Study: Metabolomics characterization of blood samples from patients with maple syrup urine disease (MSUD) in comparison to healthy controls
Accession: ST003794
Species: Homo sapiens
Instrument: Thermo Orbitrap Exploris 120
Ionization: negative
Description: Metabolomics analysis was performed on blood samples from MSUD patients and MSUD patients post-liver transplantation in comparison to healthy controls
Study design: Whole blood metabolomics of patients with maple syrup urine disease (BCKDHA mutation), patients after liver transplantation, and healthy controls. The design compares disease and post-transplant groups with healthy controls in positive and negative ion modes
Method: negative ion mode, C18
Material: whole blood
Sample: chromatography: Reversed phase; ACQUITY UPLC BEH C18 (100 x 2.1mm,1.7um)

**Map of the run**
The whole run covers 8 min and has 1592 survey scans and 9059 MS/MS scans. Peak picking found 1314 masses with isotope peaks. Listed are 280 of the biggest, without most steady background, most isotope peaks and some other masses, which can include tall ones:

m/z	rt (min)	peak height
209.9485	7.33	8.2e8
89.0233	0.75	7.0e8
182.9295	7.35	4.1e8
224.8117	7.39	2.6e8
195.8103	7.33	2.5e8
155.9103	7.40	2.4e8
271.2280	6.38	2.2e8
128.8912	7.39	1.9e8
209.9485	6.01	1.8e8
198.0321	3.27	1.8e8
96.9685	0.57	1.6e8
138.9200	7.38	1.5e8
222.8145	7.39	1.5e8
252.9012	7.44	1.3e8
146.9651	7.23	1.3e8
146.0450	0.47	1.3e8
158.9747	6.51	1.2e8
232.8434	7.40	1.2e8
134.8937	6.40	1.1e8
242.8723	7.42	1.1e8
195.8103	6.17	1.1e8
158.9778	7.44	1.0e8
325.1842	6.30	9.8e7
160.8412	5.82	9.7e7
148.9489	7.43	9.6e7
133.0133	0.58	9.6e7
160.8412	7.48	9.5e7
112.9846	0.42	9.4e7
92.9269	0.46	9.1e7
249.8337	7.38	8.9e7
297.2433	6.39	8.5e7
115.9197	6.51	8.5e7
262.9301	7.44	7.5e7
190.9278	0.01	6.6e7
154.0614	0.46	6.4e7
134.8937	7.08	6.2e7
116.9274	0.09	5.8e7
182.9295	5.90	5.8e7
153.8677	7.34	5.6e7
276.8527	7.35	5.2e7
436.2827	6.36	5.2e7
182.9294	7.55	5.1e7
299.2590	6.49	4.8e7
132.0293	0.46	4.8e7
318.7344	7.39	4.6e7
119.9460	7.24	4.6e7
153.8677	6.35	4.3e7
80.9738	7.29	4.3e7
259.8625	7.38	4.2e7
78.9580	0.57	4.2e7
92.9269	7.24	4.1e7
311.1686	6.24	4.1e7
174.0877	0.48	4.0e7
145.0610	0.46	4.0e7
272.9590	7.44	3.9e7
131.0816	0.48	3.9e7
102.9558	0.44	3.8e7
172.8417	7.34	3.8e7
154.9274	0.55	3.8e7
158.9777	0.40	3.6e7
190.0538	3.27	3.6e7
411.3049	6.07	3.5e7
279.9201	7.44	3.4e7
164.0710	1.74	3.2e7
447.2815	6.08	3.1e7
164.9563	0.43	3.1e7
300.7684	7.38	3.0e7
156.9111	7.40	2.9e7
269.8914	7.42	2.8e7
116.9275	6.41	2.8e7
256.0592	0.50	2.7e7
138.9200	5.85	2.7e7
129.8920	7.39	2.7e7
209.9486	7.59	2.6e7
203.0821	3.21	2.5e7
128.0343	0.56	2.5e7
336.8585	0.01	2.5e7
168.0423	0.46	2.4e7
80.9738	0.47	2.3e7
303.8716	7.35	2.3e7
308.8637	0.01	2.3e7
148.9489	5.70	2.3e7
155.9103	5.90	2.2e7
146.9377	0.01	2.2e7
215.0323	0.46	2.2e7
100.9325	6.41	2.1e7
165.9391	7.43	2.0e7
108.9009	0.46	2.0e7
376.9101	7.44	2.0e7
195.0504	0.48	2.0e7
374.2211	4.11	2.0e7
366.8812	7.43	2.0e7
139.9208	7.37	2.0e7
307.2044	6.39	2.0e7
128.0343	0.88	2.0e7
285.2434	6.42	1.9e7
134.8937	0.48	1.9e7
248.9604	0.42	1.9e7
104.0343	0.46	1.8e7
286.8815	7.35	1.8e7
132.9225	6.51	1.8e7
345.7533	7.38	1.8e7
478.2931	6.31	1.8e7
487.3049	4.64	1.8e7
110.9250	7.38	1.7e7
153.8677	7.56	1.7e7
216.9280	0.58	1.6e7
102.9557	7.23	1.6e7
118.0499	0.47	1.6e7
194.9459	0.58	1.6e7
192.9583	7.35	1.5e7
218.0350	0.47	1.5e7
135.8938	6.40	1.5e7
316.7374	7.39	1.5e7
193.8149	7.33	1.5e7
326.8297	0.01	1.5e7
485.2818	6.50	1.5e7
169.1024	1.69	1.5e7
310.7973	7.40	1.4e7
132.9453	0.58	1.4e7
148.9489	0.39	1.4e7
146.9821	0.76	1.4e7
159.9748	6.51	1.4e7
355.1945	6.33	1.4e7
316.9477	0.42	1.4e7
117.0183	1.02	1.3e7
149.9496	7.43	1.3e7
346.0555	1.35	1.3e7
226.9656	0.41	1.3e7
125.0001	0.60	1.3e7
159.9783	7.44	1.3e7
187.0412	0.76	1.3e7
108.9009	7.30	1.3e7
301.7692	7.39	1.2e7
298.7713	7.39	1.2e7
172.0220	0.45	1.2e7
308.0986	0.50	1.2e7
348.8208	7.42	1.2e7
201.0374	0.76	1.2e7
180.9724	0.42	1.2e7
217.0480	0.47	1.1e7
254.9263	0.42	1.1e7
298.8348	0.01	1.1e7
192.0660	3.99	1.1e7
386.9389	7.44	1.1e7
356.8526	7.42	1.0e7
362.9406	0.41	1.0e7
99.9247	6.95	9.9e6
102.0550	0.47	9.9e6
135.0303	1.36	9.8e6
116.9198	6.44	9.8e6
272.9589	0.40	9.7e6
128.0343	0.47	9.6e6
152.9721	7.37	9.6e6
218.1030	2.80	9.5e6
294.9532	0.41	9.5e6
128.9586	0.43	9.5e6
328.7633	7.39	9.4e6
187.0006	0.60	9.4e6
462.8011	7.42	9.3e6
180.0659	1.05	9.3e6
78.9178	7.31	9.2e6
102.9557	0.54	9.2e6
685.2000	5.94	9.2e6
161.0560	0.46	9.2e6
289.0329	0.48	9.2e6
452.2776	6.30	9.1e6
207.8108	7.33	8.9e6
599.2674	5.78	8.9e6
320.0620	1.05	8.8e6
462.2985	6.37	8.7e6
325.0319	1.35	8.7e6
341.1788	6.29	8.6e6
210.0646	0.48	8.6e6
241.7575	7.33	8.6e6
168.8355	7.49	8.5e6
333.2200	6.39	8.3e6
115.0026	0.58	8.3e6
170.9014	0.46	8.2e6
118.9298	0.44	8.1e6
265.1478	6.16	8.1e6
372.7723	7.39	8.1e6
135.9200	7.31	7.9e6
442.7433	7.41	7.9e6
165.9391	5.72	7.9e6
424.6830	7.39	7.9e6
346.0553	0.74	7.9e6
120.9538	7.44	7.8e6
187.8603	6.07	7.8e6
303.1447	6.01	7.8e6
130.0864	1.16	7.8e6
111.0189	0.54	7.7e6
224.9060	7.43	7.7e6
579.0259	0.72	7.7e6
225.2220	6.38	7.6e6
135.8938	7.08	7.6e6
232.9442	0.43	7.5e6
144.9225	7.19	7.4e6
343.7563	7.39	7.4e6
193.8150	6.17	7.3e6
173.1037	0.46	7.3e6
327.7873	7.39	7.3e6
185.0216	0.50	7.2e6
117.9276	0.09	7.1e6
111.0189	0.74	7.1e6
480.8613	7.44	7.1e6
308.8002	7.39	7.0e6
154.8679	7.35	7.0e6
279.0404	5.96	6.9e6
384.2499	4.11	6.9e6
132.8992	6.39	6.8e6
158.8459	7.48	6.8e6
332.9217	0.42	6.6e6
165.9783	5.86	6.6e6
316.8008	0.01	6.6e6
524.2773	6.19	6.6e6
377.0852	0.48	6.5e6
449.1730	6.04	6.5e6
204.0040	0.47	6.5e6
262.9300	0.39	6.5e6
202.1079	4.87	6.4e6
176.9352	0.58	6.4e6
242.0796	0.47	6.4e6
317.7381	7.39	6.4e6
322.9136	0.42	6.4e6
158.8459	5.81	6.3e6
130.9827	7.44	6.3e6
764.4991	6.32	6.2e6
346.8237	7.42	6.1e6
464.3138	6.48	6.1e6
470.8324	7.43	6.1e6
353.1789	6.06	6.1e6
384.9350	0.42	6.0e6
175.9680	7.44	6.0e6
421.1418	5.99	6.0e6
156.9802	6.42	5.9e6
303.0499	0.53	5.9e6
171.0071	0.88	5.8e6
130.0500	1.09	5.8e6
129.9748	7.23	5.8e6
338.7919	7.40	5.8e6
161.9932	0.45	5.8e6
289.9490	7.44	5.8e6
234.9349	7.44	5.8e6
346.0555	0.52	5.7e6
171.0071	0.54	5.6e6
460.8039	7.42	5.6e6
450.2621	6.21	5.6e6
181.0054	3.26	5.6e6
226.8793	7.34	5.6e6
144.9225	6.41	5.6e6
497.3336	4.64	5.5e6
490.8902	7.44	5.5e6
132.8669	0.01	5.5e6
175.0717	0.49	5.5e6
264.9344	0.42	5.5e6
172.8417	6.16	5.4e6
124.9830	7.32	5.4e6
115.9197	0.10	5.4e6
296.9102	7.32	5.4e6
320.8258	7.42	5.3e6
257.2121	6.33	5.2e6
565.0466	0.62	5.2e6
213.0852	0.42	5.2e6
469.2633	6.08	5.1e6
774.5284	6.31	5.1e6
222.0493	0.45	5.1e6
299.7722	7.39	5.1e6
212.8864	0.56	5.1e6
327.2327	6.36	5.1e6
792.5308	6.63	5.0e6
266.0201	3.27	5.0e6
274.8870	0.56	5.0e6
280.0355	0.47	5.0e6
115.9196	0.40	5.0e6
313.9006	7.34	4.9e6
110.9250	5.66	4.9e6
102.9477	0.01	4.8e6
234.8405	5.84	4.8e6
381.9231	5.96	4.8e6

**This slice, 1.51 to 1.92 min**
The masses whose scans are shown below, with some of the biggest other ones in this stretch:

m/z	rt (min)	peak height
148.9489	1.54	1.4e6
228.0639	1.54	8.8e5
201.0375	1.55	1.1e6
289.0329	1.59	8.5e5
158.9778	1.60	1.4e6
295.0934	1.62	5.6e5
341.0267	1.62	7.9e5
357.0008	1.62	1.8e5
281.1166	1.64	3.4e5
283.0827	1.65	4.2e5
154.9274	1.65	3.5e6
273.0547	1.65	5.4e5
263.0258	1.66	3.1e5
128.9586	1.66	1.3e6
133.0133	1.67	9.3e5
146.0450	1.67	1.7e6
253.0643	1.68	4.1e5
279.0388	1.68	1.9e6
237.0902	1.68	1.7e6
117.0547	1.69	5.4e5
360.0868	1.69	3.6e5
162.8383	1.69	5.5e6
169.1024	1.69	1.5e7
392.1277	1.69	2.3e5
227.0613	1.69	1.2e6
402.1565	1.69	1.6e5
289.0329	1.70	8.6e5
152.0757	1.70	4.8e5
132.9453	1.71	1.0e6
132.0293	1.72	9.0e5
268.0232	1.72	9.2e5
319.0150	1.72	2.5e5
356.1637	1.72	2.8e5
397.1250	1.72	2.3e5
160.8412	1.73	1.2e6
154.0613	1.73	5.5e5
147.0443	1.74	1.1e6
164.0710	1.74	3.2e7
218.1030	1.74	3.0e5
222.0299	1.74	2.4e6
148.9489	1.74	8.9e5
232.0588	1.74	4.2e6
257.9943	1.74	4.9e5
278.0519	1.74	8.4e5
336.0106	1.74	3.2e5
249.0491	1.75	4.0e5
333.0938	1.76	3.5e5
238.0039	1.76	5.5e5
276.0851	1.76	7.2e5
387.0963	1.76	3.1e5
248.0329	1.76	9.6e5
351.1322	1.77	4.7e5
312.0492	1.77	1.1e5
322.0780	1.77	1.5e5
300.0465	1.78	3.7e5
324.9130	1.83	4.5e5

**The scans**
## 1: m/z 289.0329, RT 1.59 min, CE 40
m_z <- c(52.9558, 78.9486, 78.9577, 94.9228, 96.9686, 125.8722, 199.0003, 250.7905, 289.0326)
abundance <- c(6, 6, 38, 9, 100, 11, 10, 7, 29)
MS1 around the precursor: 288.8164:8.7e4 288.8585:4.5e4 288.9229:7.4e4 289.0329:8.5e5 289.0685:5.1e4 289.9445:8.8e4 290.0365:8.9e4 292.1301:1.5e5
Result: Likely formula C7H15O10P ([M-H]-, ion C7H14O10P-). Estimated probability 0.97. Likely class: Organooxygen compounds.
Ranked candidates for C7H15O10P [M-H]-:
  O=CC(O)C(O)C(O)C(O)C(O)COP(=O)(O)O 0.11
  O=P(O)(O)OCC1OC(O)(CO)C(O)C(O)C1O 0.06
  something else 0.83
Fragment ions:
  78.9577 O3P-
  96.9686 H2O4P-
  199.0003 C4H8O7P-
  289.0326 precursor

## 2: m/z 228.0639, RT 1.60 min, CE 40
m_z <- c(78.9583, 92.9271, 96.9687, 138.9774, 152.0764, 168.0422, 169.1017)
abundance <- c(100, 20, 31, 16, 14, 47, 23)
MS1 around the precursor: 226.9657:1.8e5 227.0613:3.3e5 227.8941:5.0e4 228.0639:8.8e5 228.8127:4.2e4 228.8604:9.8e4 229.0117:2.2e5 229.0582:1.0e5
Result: The ion is C6H15NO6P-. Estimated probability 1.00.
Fragment ions:
  78.9583 O3P-
  96.9687 H2O4P-
  168.0422 C4H11NO4P-

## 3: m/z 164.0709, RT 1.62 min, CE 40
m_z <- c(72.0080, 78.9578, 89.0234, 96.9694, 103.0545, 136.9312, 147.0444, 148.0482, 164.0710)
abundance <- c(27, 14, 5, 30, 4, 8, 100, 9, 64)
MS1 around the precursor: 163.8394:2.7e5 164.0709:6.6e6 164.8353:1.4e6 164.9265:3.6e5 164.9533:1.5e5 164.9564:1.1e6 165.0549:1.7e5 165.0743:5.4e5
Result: C9H11NO2, seen as [M-H]-. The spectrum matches Phenylalanine, c1ccccc1CC(N)C(=O)O (MSI level 2).
Fragment ions:
  72.0080 C2H2NO2-
  147.0444 C9H7O2-
  164.0710 precursor

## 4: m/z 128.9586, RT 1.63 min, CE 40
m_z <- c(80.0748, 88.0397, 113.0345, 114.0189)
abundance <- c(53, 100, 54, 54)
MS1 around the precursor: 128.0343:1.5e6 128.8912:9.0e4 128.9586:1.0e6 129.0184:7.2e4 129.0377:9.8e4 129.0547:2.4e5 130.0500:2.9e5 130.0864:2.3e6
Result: Tentative composition C3HN2S2-. A better scan would help confirm this. Some main peaks are unassigned, so the spectrum may be mixed.

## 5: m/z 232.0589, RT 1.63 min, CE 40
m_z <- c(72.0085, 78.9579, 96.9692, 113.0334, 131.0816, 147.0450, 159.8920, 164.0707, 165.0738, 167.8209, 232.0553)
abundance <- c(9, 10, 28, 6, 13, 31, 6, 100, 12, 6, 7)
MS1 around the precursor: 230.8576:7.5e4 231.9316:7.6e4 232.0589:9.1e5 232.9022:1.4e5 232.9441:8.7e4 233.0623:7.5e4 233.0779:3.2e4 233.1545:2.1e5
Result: Appears at about the same time as scan 3, and the two masses fit one molecule, C9H11NO2, as [M-H]- there and [M-H+HCOONa]- here. [M-H+HCOONa]- of C9H11NO2, probably Phenylalanine, NC(Cc1ccccc1)C(=O)O. Estimated probability 0.88. Likely class: Carboxylic acids and derivatives. Another ion of the same compound would help confirm this.
Fragment ions:
  72.0085 C2H2NO2-
  147.0450 C9H7O2- from *C(Cc1ccccc1)C(=O)O
  164.0707 C9H10NO2-
  232.0553 precursor

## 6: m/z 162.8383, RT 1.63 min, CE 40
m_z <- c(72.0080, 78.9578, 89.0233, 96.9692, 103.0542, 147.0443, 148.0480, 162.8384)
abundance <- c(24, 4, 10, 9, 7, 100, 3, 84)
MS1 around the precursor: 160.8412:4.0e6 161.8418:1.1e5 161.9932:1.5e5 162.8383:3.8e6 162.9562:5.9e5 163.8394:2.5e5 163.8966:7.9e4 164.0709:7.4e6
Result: No annotation.

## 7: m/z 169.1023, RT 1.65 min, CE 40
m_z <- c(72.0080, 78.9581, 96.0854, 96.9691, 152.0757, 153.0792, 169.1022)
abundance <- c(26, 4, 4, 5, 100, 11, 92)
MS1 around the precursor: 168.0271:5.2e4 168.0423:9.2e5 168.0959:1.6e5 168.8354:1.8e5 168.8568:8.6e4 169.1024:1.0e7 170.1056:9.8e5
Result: Losses from the precursor: NH3 to 152.0757.

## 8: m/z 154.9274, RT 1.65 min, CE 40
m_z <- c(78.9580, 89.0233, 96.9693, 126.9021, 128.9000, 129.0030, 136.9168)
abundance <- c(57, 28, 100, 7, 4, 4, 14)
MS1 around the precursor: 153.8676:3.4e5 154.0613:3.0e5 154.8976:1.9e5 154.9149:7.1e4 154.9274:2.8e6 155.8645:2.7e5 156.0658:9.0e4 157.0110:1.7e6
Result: Likely inorganic or metal-containing ion. Estimated probability 0.80.

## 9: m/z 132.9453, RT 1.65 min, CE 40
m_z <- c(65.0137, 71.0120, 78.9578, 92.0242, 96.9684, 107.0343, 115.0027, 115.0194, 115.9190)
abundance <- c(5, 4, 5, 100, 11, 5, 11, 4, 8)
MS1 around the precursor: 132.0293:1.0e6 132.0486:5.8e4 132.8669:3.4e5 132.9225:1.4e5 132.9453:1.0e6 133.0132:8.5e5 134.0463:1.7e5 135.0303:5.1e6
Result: Unassigned. The spectrum may be mixed.

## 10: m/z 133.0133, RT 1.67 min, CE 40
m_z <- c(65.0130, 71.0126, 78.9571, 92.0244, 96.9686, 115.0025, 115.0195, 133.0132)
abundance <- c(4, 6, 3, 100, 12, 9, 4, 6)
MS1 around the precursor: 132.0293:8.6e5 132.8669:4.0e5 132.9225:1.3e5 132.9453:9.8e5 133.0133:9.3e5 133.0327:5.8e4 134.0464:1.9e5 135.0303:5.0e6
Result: Unknown. The spectrum may be mixed.

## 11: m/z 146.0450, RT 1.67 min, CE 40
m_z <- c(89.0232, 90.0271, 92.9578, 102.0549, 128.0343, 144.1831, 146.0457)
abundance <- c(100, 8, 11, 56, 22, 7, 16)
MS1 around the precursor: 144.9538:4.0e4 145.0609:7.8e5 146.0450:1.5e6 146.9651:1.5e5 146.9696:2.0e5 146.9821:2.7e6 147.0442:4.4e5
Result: Likely formula C5H9NO4 ([M-H]-, ion C5H8NO4-). Estimated probability 0.89.
Ranked candidates for C5H9NO4 [M-H]-:
  glutamic acid, NC(CCC(=O)O)C(=O)O 0.39
  something else 0.61
Fragment ions:
  89.0232 C3H5O3-
  102.0549 C4H8NO2-
  128.0343 C5H6NO3-
  146.0457 precursor

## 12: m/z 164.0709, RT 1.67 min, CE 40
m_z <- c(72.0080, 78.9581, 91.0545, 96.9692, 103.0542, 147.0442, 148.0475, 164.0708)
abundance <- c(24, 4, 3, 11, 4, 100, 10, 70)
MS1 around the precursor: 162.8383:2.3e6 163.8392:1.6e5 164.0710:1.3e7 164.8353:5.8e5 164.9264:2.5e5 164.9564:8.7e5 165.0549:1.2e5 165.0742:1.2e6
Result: Phenylalanine, C9H11NO2, [M-H]-, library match (level 2). SMILES NC(Cc1ccccc1)C(=O)O.
Fragment ions:
  72.0080 C2H2NO2-
  91.0545 C7H7- from *Cc1ccccc1
  147.0442 C9H7O2-
  164.0708 precursor

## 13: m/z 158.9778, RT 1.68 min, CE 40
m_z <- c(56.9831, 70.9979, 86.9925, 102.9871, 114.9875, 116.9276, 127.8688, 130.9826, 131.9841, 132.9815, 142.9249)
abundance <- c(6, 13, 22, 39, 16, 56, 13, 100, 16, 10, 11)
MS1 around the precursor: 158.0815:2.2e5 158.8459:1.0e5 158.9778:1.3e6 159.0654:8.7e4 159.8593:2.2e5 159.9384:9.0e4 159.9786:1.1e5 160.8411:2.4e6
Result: Losses from the precursor: CO to 130.9826, CO2 to 114.9875.

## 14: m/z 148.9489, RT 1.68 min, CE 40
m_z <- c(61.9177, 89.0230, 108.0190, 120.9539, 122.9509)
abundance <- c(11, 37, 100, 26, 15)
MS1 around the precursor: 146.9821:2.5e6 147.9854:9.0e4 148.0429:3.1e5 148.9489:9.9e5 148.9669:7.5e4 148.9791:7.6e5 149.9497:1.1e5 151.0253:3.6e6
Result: Likely inorganic or metal-containing ion. Estimated probability 0.80.

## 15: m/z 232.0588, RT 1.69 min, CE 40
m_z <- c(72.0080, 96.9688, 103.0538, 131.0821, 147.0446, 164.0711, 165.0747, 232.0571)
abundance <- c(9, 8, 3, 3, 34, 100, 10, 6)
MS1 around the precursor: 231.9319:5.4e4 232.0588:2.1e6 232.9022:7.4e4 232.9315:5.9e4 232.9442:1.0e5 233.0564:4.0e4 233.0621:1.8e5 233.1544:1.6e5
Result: Elutes with scan 3, and the two masses fit one molecule, C9H11NO2, as [M-H]- there and [M-H+HCOONa]- here. [M-H+HCOONa]- of C9H11NO2, probably Phenylalanine, NC(Cc1ccccc1)C(=O)O. Another ion of the same compound would help confirm this. Estimated probability 0.88.
Fragment ions:
  72.0080 C2H2NO2-
  147.0446 C9H7O2- from *C(Cc1ccccc1)C(=O)O
  164.0711 C9H10NO2-
  232.0571 precursor

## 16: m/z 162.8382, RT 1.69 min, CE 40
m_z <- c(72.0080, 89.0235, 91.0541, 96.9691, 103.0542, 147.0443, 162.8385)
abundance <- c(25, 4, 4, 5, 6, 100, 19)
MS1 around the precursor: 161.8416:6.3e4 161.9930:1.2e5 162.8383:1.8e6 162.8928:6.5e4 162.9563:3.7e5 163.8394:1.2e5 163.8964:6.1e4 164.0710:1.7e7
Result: No annotation.

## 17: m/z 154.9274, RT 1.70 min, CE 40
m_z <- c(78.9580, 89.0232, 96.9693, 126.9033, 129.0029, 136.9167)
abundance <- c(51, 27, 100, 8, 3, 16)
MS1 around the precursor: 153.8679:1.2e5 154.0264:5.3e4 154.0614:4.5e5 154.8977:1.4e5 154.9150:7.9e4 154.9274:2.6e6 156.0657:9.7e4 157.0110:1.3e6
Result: Likely inorganic or metal-containing ion. Estimated probability 0.80.

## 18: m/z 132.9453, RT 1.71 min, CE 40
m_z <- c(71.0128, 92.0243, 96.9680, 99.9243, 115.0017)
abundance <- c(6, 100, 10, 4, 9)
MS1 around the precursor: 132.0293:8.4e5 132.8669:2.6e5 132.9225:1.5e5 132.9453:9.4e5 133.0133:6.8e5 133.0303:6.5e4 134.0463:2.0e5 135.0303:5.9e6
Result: Not annotated. The spectrum may be mixed.

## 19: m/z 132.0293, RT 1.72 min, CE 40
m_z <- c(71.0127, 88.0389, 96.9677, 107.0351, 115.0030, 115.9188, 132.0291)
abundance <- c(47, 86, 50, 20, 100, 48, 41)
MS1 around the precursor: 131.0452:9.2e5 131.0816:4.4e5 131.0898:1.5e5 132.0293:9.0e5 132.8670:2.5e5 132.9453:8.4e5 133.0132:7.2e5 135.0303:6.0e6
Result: Losses from the precursor: NH3 to 115.0030, CO2 to 88.0389.

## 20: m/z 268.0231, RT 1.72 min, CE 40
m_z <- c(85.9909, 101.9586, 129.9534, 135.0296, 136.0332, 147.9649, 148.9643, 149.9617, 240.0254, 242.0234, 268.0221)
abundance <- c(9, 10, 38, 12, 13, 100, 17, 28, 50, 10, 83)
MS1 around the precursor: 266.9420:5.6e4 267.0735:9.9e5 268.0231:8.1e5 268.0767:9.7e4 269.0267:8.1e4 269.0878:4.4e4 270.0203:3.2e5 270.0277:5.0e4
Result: Likely inorganic or metal-containing ion. Estimated probability 0.80.

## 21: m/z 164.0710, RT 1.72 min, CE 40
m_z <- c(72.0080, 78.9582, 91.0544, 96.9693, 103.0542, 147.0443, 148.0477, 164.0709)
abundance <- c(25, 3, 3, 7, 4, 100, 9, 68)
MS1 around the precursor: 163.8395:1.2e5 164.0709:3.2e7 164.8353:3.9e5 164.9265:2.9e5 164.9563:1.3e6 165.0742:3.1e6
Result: Putatively Phenylalanine (C9H11NO2, [M-H]-): c1cccc(CC(N)C(=O)O)c1 A positional isomer or stereoisomer could give the same spectrum.
Fragment ions:
  72.0080 C2H2NO2-
  91.0544 C7H7- from *Cc1ccccc1
  147.0443 C9H7O2-
  164.0709 precursor

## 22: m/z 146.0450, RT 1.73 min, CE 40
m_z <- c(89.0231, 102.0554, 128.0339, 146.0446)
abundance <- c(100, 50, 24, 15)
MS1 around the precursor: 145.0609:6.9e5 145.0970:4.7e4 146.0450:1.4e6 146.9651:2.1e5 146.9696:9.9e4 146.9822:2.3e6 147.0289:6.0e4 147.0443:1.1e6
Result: Likely formula C5H9NO4 ([M-H]-, ion C5H8NO4-). Estimated probability 0.90.
Ranked candidates for C5H9NO4 [M-H]-:
  glutamic acid, NC(CCC(=O)O)C(=O)O 0.39
  something else 0.61
Fragment ions:
  89.0231 C3H5O3-
  102.0554 C4H8NO2-
  128.0339 C5H6NO3-
  146.0446 precursor

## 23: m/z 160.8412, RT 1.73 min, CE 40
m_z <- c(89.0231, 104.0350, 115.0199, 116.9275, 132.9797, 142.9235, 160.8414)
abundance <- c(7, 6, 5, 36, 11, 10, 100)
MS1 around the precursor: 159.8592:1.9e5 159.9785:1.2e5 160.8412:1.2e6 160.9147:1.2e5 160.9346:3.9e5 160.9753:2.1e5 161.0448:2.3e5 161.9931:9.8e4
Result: Likely inorganic or metal-containing ion. Estimated probability 0.80.

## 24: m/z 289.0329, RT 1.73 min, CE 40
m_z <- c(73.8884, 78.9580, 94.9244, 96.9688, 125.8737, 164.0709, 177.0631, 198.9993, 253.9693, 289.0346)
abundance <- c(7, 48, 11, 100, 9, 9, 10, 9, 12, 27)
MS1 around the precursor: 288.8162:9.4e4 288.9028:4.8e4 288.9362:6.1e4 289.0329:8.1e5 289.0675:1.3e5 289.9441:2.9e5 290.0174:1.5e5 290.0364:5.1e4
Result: Likely formula C7H15O10P ([M-H]-, ion C7H14O10P-). Estimated probability 0.96.
Ranked candidates for C7H15O10P [M-H]-:
  O=CC(O)C(O)C(O)C(O)C(O)COP(=O)(O)O 0.11
  O=P(O)(O)OCC1OC(O)(CO)C(O)C(O)C1O 0.06
  something else 0.83
Fragment ions:
  78.9580 O3P-
  96.9688 H2O4P-
  198.9993 C4H8O7P-

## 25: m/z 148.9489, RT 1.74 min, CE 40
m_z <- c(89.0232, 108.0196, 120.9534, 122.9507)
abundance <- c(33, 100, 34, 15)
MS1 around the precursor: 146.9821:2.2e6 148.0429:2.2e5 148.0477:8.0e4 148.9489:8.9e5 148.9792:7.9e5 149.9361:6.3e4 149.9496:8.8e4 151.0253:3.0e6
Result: Likely inorganic or metal-containing ion. Estimated probability 0.80. The spectrum may be mixed.

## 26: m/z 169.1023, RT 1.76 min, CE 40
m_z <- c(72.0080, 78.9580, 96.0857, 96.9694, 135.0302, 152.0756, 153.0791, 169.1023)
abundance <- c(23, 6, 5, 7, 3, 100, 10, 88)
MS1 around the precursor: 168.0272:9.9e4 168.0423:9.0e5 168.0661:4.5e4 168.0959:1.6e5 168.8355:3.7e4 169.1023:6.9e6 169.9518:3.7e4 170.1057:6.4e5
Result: Losses from the precursor: NH3 to 152.0756.

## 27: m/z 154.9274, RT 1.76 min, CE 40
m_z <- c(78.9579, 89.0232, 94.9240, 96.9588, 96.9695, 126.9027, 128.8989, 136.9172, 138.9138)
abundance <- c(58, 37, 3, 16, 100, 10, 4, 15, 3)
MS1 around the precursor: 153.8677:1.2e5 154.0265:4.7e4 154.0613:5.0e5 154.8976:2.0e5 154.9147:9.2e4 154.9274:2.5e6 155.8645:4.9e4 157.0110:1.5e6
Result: Likely inorganic or metal-containing ion. Estimated probability 0.80.

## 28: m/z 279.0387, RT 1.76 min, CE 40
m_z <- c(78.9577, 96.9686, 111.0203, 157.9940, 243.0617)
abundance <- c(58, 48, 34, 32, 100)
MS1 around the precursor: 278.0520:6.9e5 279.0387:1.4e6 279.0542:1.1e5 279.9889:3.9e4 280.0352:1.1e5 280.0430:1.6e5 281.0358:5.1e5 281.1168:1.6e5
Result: Likely formula C8H13N2O7P ([M-H]-, ion C8H12N2O7P-). Estimated probability 0.79.
Ranked candidates for C8H13N2O7P [M-H]-:
  O=P(O)(O)OCC1OC(n2ccnc2)C(O)C1O 0.12
  O=P(O)(O)OCC1OC(c2ccn[nH]2)C(O)C1O 0.05
  something else 0.83
Fragment ions:
  78.9577 O3P-
  96.9686 H2O4P-
  111.0203 C2H8O3P-

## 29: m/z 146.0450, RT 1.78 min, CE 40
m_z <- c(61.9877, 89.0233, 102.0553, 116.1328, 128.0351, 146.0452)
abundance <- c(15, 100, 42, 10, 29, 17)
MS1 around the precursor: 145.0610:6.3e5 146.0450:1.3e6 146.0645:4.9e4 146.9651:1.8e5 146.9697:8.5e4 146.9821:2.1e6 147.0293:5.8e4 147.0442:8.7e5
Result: The ion is C5H8NO4-. Estimated probability 0.92.
Fragment ions:
  89.0233 C3H5O3-
  102.0553 C4H8NO2-
  128.0351 C5H6NO3-
  146.0452 precursor

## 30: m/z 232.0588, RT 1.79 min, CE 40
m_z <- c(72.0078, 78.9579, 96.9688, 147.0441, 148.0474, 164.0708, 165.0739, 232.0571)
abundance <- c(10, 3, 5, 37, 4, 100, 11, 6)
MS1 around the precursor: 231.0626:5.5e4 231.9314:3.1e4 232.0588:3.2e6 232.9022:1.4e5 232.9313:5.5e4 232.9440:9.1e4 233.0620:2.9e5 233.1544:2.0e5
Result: Elutes with scan 3, and together they fit one molecule, C9H11NO2, as [M-H]- there and [M-H+HCOONa]- here. [M-H+HCOONa]- of C9H11NO2, probably Phenylalanine, NC(Cc1ccccc1)C(=O)O. Another ion of the same compound would help confirm this. Estimated probability 0.88.
Fragment ions:
  72.0078 C2H2NO2-
  147.0441 C9H7O2- from *C(Cc1ccccc1)C(=O)O
  164.0708 C9H10NO2-
  232.0571 precursor

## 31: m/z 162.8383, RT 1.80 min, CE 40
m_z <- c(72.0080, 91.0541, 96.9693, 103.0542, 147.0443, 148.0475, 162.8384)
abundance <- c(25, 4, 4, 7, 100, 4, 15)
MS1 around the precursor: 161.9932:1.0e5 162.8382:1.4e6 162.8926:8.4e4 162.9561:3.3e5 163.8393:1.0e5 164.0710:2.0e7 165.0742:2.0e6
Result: No annotation.

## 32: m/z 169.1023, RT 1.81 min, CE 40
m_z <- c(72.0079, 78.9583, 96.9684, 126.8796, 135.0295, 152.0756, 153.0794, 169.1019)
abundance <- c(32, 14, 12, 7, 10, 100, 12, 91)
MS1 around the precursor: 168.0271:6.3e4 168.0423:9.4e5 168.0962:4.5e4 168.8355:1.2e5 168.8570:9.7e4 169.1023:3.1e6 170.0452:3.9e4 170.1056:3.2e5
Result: Losses from the precursor: NH3 to 152.0756.

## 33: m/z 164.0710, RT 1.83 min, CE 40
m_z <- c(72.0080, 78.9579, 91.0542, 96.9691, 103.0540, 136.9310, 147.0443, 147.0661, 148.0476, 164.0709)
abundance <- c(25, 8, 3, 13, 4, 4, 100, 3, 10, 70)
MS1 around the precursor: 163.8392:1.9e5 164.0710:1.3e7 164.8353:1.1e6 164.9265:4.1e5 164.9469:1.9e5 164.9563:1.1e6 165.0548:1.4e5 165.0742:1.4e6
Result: [M-H]-, C9H11NO2, NC(Cc1ccccc1)C(=O)O, Phenylalanine [level 2].
Fragment ions:
  72.0080 C2H2NO2-
  91.0542 C7H7- from *Cc1ccccc1
  147.0443 C9H7O2-
  164.0709 precursor

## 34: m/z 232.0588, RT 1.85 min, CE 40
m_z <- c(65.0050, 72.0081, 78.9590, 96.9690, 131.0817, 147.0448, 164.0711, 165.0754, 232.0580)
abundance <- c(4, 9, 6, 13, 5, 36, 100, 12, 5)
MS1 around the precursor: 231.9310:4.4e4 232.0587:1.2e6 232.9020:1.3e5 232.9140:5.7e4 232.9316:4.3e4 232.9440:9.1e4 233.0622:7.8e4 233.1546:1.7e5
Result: This mass peaks at the same time as that of scan 3, and together they fit one molecule, C9H11NO2, as [M-H]- there and [M-H+HCOONa]- here. C9H11NO2, seen as [M-H+HCOONa]-; assigned to Phenylalanine, NC(Cc1ccccc1)C(=O)O. Estimated probability 0.90. Likely class: Carboxylic acids and derivatives. Another ion of the same compound would help confirm this.
Fragment ions:
  72.0081 C2H2NO2-
  147.0448 C9H7O2- from *C(Cc1ccccc1)C(=O)O
  164.0711 C9H10NO2-
  232.0580 precursor

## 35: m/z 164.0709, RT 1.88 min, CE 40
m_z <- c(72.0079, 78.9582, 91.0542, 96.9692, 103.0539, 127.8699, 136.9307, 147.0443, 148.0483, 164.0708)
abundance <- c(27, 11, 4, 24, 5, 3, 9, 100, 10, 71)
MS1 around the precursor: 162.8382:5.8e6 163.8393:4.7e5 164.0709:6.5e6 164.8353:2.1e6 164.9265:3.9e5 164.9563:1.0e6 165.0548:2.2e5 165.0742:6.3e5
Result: C9H11NO2, seen as [M-H]-. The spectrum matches Phenylalanine, NC(Cc1ccccc1)C(=O)O (MSI level 2). No standard was run, so an isomer is possible.
Fragment ions:
  72.0079 C2H2NO2-
  147.0443 C9H7O2-
  164.0708 precursor

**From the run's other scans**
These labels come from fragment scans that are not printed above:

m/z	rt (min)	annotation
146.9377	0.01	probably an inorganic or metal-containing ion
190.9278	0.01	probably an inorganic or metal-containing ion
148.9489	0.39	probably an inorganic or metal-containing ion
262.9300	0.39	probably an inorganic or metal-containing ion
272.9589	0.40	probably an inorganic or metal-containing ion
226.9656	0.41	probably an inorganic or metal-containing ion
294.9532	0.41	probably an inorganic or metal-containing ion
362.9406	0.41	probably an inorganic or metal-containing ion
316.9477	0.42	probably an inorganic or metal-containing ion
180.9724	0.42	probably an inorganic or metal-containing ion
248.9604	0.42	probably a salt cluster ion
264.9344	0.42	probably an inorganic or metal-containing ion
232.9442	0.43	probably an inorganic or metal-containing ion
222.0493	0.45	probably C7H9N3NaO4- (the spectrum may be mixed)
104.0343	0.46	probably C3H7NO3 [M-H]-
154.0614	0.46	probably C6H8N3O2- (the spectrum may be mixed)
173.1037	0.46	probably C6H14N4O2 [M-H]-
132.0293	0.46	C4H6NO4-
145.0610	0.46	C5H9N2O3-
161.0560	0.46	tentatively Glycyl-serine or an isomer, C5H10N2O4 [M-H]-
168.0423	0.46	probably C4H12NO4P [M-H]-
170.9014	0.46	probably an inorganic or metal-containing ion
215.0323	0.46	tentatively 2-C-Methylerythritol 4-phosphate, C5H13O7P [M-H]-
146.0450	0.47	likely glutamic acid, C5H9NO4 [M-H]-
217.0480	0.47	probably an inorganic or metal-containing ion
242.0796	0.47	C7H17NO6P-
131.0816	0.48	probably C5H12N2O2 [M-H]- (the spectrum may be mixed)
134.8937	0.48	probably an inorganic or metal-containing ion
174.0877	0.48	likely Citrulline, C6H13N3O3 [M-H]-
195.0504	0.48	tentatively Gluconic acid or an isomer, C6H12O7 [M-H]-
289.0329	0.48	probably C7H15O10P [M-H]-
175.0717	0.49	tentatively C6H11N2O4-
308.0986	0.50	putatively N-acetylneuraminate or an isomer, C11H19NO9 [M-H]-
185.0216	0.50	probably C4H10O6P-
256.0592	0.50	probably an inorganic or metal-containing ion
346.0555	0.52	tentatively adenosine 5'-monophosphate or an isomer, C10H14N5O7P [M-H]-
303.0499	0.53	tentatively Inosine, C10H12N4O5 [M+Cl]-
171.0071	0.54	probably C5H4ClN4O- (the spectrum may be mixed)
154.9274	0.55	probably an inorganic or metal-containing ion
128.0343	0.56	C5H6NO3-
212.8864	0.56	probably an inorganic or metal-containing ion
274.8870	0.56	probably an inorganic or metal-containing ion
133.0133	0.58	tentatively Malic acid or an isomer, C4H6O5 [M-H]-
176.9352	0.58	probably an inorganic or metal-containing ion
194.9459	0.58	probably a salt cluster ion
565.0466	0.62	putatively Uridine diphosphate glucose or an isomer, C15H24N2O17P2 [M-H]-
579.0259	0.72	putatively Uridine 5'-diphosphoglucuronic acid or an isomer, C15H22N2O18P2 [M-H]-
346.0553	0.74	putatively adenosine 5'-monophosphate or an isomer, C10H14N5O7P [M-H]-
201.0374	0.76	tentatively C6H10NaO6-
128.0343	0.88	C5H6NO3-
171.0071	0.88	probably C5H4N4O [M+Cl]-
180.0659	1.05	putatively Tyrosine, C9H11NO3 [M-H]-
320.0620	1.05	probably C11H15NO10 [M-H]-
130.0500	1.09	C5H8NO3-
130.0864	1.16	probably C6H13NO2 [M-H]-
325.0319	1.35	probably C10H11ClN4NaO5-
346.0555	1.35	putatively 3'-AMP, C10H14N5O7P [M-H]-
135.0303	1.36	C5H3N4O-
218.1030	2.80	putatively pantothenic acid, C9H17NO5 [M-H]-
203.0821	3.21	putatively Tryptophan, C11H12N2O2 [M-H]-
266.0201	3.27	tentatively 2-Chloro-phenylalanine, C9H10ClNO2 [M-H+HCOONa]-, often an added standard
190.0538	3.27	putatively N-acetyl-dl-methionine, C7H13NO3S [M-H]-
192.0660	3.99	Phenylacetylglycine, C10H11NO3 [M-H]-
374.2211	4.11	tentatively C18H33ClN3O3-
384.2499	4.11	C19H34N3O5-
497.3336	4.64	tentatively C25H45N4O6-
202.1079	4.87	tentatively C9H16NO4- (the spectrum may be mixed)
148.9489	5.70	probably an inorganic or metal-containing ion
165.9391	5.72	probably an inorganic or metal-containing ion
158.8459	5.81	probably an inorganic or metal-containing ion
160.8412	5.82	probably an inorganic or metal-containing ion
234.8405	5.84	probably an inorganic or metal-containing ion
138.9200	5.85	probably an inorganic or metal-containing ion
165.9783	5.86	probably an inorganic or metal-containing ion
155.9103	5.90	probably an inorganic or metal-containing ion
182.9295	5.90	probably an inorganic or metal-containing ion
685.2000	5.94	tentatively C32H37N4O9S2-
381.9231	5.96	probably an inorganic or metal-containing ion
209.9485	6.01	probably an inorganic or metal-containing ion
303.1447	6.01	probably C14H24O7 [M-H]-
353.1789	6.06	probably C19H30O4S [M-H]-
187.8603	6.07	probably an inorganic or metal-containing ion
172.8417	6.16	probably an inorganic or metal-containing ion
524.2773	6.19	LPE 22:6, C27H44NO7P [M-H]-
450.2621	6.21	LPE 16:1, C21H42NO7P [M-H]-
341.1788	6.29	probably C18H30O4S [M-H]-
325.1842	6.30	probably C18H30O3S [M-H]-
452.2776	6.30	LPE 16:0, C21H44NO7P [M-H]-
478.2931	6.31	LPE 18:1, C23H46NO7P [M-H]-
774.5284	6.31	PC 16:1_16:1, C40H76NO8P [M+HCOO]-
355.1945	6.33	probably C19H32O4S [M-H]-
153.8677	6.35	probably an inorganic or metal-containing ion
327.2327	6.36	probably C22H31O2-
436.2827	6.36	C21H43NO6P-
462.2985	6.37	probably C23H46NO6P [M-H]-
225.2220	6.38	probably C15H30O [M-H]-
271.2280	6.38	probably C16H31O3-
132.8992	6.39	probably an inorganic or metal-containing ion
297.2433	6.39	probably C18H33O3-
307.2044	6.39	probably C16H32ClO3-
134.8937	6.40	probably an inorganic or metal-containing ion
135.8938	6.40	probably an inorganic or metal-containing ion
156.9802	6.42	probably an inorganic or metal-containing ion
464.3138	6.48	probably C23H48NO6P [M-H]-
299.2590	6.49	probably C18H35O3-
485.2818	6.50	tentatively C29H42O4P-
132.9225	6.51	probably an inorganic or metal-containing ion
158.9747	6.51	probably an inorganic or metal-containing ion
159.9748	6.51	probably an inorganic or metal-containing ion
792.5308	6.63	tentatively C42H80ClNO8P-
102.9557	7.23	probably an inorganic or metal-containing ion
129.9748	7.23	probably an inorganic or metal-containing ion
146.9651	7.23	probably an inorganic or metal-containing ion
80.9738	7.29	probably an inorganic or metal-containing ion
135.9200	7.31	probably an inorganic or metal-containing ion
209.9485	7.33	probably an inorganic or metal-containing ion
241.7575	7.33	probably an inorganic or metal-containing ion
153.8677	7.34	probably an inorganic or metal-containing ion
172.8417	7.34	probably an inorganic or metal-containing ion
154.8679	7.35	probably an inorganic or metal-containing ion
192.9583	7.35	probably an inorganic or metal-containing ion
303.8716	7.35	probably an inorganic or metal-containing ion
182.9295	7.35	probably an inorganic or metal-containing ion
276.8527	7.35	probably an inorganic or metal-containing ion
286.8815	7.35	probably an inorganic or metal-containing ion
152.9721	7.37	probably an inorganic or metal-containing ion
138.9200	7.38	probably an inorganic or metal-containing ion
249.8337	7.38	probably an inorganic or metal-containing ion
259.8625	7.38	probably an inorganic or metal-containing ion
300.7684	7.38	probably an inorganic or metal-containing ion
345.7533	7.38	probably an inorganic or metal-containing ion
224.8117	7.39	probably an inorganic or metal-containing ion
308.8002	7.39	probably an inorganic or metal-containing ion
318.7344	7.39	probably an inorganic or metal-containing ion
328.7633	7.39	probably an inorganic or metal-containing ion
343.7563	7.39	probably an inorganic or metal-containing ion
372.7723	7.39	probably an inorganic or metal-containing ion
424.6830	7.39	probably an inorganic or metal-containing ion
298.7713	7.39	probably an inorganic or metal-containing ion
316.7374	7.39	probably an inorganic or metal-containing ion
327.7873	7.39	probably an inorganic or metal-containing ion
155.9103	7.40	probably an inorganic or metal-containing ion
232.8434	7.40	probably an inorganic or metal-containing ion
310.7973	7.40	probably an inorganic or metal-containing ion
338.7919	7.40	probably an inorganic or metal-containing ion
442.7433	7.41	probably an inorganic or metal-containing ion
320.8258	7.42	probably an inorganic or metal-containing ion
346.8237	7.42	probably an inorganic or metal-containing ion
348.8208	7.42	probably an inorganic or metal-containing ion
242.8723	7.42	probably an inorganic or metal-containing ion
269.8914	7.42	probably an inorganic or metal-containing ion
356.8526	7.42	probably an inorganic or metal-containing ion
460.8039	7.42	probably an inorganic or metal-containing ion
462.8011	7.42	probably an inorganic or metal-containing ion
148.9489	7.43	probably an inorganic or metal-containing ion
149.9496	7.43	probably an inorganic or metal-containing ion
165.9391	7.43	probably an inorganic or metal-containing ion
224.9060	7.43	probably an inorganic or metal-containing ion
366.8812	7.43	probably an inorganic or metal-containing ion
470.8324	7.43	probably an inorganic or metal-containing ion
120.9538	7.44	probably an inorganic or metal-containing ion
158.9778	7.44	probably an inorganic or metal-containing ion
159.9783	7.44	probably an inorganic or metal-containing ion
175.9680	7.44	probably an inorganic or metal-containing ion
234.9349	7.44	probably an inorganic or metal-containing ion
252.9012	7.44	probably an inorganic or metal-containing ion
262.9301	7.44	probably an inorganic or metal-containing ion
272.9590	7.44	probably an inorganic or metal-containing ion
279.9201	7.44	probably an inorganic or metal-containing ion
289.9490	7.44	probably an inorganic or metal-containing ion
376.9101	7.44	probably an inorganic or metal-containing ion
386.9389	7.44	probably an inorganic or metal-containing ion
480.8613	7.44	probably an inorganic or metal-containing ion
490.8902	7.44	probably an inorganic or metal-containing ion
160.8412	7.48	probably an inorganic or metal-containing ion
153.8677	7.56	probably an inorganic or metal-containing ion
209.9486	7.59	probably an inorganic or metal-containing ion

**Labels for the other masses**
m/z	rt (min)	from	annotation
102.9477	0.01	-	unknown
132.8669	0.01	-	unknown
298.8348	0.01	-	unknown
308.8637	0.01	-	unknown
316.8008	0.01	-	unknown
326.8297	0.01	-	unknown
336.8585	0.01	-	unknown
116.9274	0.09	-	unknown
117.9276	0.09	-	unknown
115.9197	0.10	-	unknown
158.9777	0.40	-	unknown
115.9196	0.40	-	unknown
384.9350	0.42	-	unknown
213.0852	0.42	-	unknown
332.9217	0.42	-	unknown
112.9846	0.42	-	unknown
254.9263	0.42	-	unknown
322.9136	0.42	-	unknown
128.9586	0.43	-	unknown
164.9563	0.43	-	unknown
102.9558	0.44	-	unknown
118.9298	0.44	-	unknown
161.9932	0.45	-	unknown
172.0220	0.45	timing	probably [M-H+HCOONa]- of the molecule that gives 104.0343 (C3H7NO3)
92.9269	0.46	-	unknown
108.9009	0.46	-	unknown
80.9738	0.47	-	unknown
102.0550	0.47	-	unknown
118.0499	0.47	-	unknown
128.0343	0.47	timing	probably [M-H-H2O]- of the molecule that gives 146.0450 (likely glutamic acid)
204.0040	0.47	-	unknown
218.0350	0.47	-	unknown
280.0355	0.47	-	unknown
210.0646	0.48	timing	probably [M+Cl]- of the molecule that gives 174.0877 (likely Citrulline)
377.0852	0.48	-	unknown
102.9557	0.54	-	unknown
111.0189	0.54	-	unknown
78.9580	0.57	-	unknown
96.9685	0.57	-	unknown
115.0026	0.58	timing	probably [M-H-H2O]- of the molecule that gives 133.0133 (tentatively Malic acid or an isomer)
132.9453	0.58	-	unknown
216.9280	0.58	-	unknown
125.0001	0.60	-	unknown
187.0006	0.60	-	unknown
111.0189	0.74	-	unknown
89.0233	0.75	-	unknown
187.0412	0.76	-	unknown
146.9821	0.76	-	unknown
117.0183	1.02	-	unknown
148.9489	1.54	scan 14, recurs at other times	probably an inorganic or metal-containing ion (perhaps background, or a peak's tail)
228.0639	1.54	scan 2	C6H15NO6P-
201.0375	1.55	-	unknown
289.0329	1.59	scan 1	probably C7H15O10P [M-H]-
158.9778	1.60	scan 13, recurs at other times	unknown (perhaps background, or a peak's tail)
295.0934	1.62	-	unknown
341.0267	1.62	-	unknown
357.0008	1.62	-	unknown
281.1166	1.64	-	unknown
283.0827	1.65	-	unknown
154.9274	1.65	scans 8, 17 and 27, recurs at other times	probably an inorganic or metal-containing ion (perhaps background, or a peak's tail)
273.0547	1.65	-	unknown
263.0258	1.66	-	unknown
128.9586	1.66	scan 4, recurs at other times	tentatively C3HN2S2- (the spectrum may be mixed) (perhaps background, or a peak's tail)
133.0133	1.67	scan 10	unknown
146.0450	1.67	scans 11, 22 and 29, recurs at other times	probably C5H9NO4 [M-H]- (perhaps background, or a peak's tail)
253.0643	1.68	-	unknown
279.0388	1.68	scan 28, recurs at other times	probably C8H13N2O7P [M-H]- (perhaps background, or a peak's tail)
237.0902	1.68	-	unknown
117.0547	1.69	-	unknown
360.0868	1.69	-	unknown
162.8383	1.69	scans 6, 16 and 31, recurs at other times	unknown (perhaps background, or a peak's tail)
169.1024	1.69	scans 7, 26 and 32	unknown
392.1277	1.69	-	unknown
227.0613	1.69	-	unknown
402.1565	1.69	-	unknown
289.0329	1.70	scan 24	probably C7H15O10P [M-H]-
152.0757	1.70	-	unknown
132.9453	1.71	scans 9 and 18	unknown
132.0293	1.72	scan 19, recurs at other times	unknown (perhaps background, or a peak's tail)
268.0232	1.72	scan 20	probably an inorganic or metal-containing ion
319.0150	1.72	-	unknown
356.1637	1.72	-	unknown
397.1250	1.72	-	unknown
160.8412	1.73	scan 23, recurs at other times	probably an inorganic or metal-containing ion (perhaps background, or a peak's tail)
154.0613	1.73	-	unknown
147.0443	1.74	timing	probably an in-source fragment of the molecule that gives 164.0710 (putatively Phenylalanine)
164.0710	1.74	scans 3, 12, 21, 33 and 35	putatively Phenylalanine, C9H11NO2 [M-H]-
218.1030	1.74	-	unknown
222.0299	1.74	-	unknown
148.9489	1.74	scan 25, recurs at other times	probably an inorganic or metal-containing ion (perhaps background, or a peak's tail)
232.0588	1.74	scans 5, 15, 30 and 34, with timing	probably [M-H+HCOONa]- of the molecule that gives 164.0710 (putatively Phenylalanine)
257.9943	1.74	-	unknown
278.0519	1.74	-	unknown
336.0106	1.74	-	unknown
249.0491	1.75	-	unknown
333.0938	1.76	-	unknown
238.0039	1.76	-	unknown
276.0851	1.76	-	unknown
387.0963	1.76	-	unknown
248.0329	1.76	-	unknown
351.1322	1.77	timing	probably [2M+Na-2H]- of the molecule that gives 164.0710 (putatively Phenylalanine)
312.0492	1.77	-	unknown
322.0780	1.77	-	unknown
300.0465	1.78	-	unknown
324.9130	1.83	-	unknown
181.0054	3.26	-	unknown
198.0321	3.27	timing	probably [M-H]- of the molecule that gives 266.0201 (tentatively 2-Chloro-phenylalanine), often an added standard
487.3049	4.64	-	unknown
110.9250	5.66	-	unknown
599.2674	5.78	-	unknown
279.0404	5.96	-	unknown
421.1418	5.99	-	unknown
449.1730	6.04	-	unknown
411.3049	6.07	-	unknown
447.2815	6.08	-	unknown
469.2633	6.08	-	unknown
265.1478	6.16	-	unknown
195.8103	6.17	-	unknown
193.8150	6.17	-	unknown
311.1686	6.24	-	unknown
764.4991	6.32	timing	probably [M+Cl]- of the molecule that gives 774.5284 (PC 16:1_16:1)
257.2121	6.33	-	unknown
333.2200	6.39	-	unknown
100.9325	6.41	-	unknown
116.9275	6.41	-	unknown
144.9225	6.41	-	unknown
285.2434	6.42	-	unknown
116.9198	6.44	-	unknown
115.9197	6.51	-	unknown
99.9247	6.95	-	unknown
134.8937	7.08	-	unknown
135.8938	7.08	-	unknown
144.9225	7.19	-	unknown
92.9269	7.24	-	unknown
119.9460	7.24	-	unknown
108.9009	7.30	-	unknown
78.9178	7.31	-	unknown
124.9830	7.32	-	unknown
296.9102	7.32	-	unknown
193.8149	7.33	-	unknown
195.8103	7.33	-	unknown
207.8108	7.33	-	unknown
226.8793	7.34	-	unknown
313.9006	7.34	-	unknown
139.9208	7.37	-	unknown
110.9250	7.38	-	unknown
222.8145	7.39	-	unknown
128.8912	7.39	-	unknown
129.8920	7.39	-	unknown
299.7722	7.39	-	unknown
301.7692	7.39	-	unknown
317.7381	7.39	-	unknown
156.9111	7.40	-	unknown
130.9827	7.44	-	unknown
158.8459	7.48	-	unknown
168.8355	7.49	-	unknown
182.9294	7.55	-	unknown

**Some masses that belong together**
- At 0.46 min, 2 masses probably come from one molecule, C3H7NO3: 104.0343 [M-H]- and 172.0220 [M-H+HCOONa]-.
- At 0.47 min, 2 masses probably come from one molecule, likely glutamic acid (C5H9NO4): 146.0450 [M-H]- and 128.0343 [M-H-H2O]-.
- At 0.48 min, 2 masses probably come from one molecule, likely Citrulline (C6H13N3O3): 174.0877 [M-H]- and 210.0646 [M+Cl]-.
- At 0.58 min, 2 masses probably come from one molecule, tentatively Malic acid or an isomer (C4H6O5): 133.0133 [M-H]- and 115.0026 [M-H-H2O]-.
- At 1.74 min, 4 masses probably come from one molecule, putatively Phenylalanine (C9H11NO2): 164.0710 [M-H]-, 232.0588 [M-H+HCOONa]-, 351.1322 [2M+Na-2H]- and 147.0443 fragment.
- At 3.27 min, 2 masses probably come from one molecule, tentatively 2-Chloro-phenylalanine (C9H10ClNO2), often an added standard: 266.0201 [M-H+HCOONa]- and 198.0321 [M-H]-.
- At 6.31 min, 2 masses probably come from one molecule, PC 16:1_16:1 (C40H76NO8P): 774.5284 [M+HCOO]- and 764.4991 [M+Cl]-.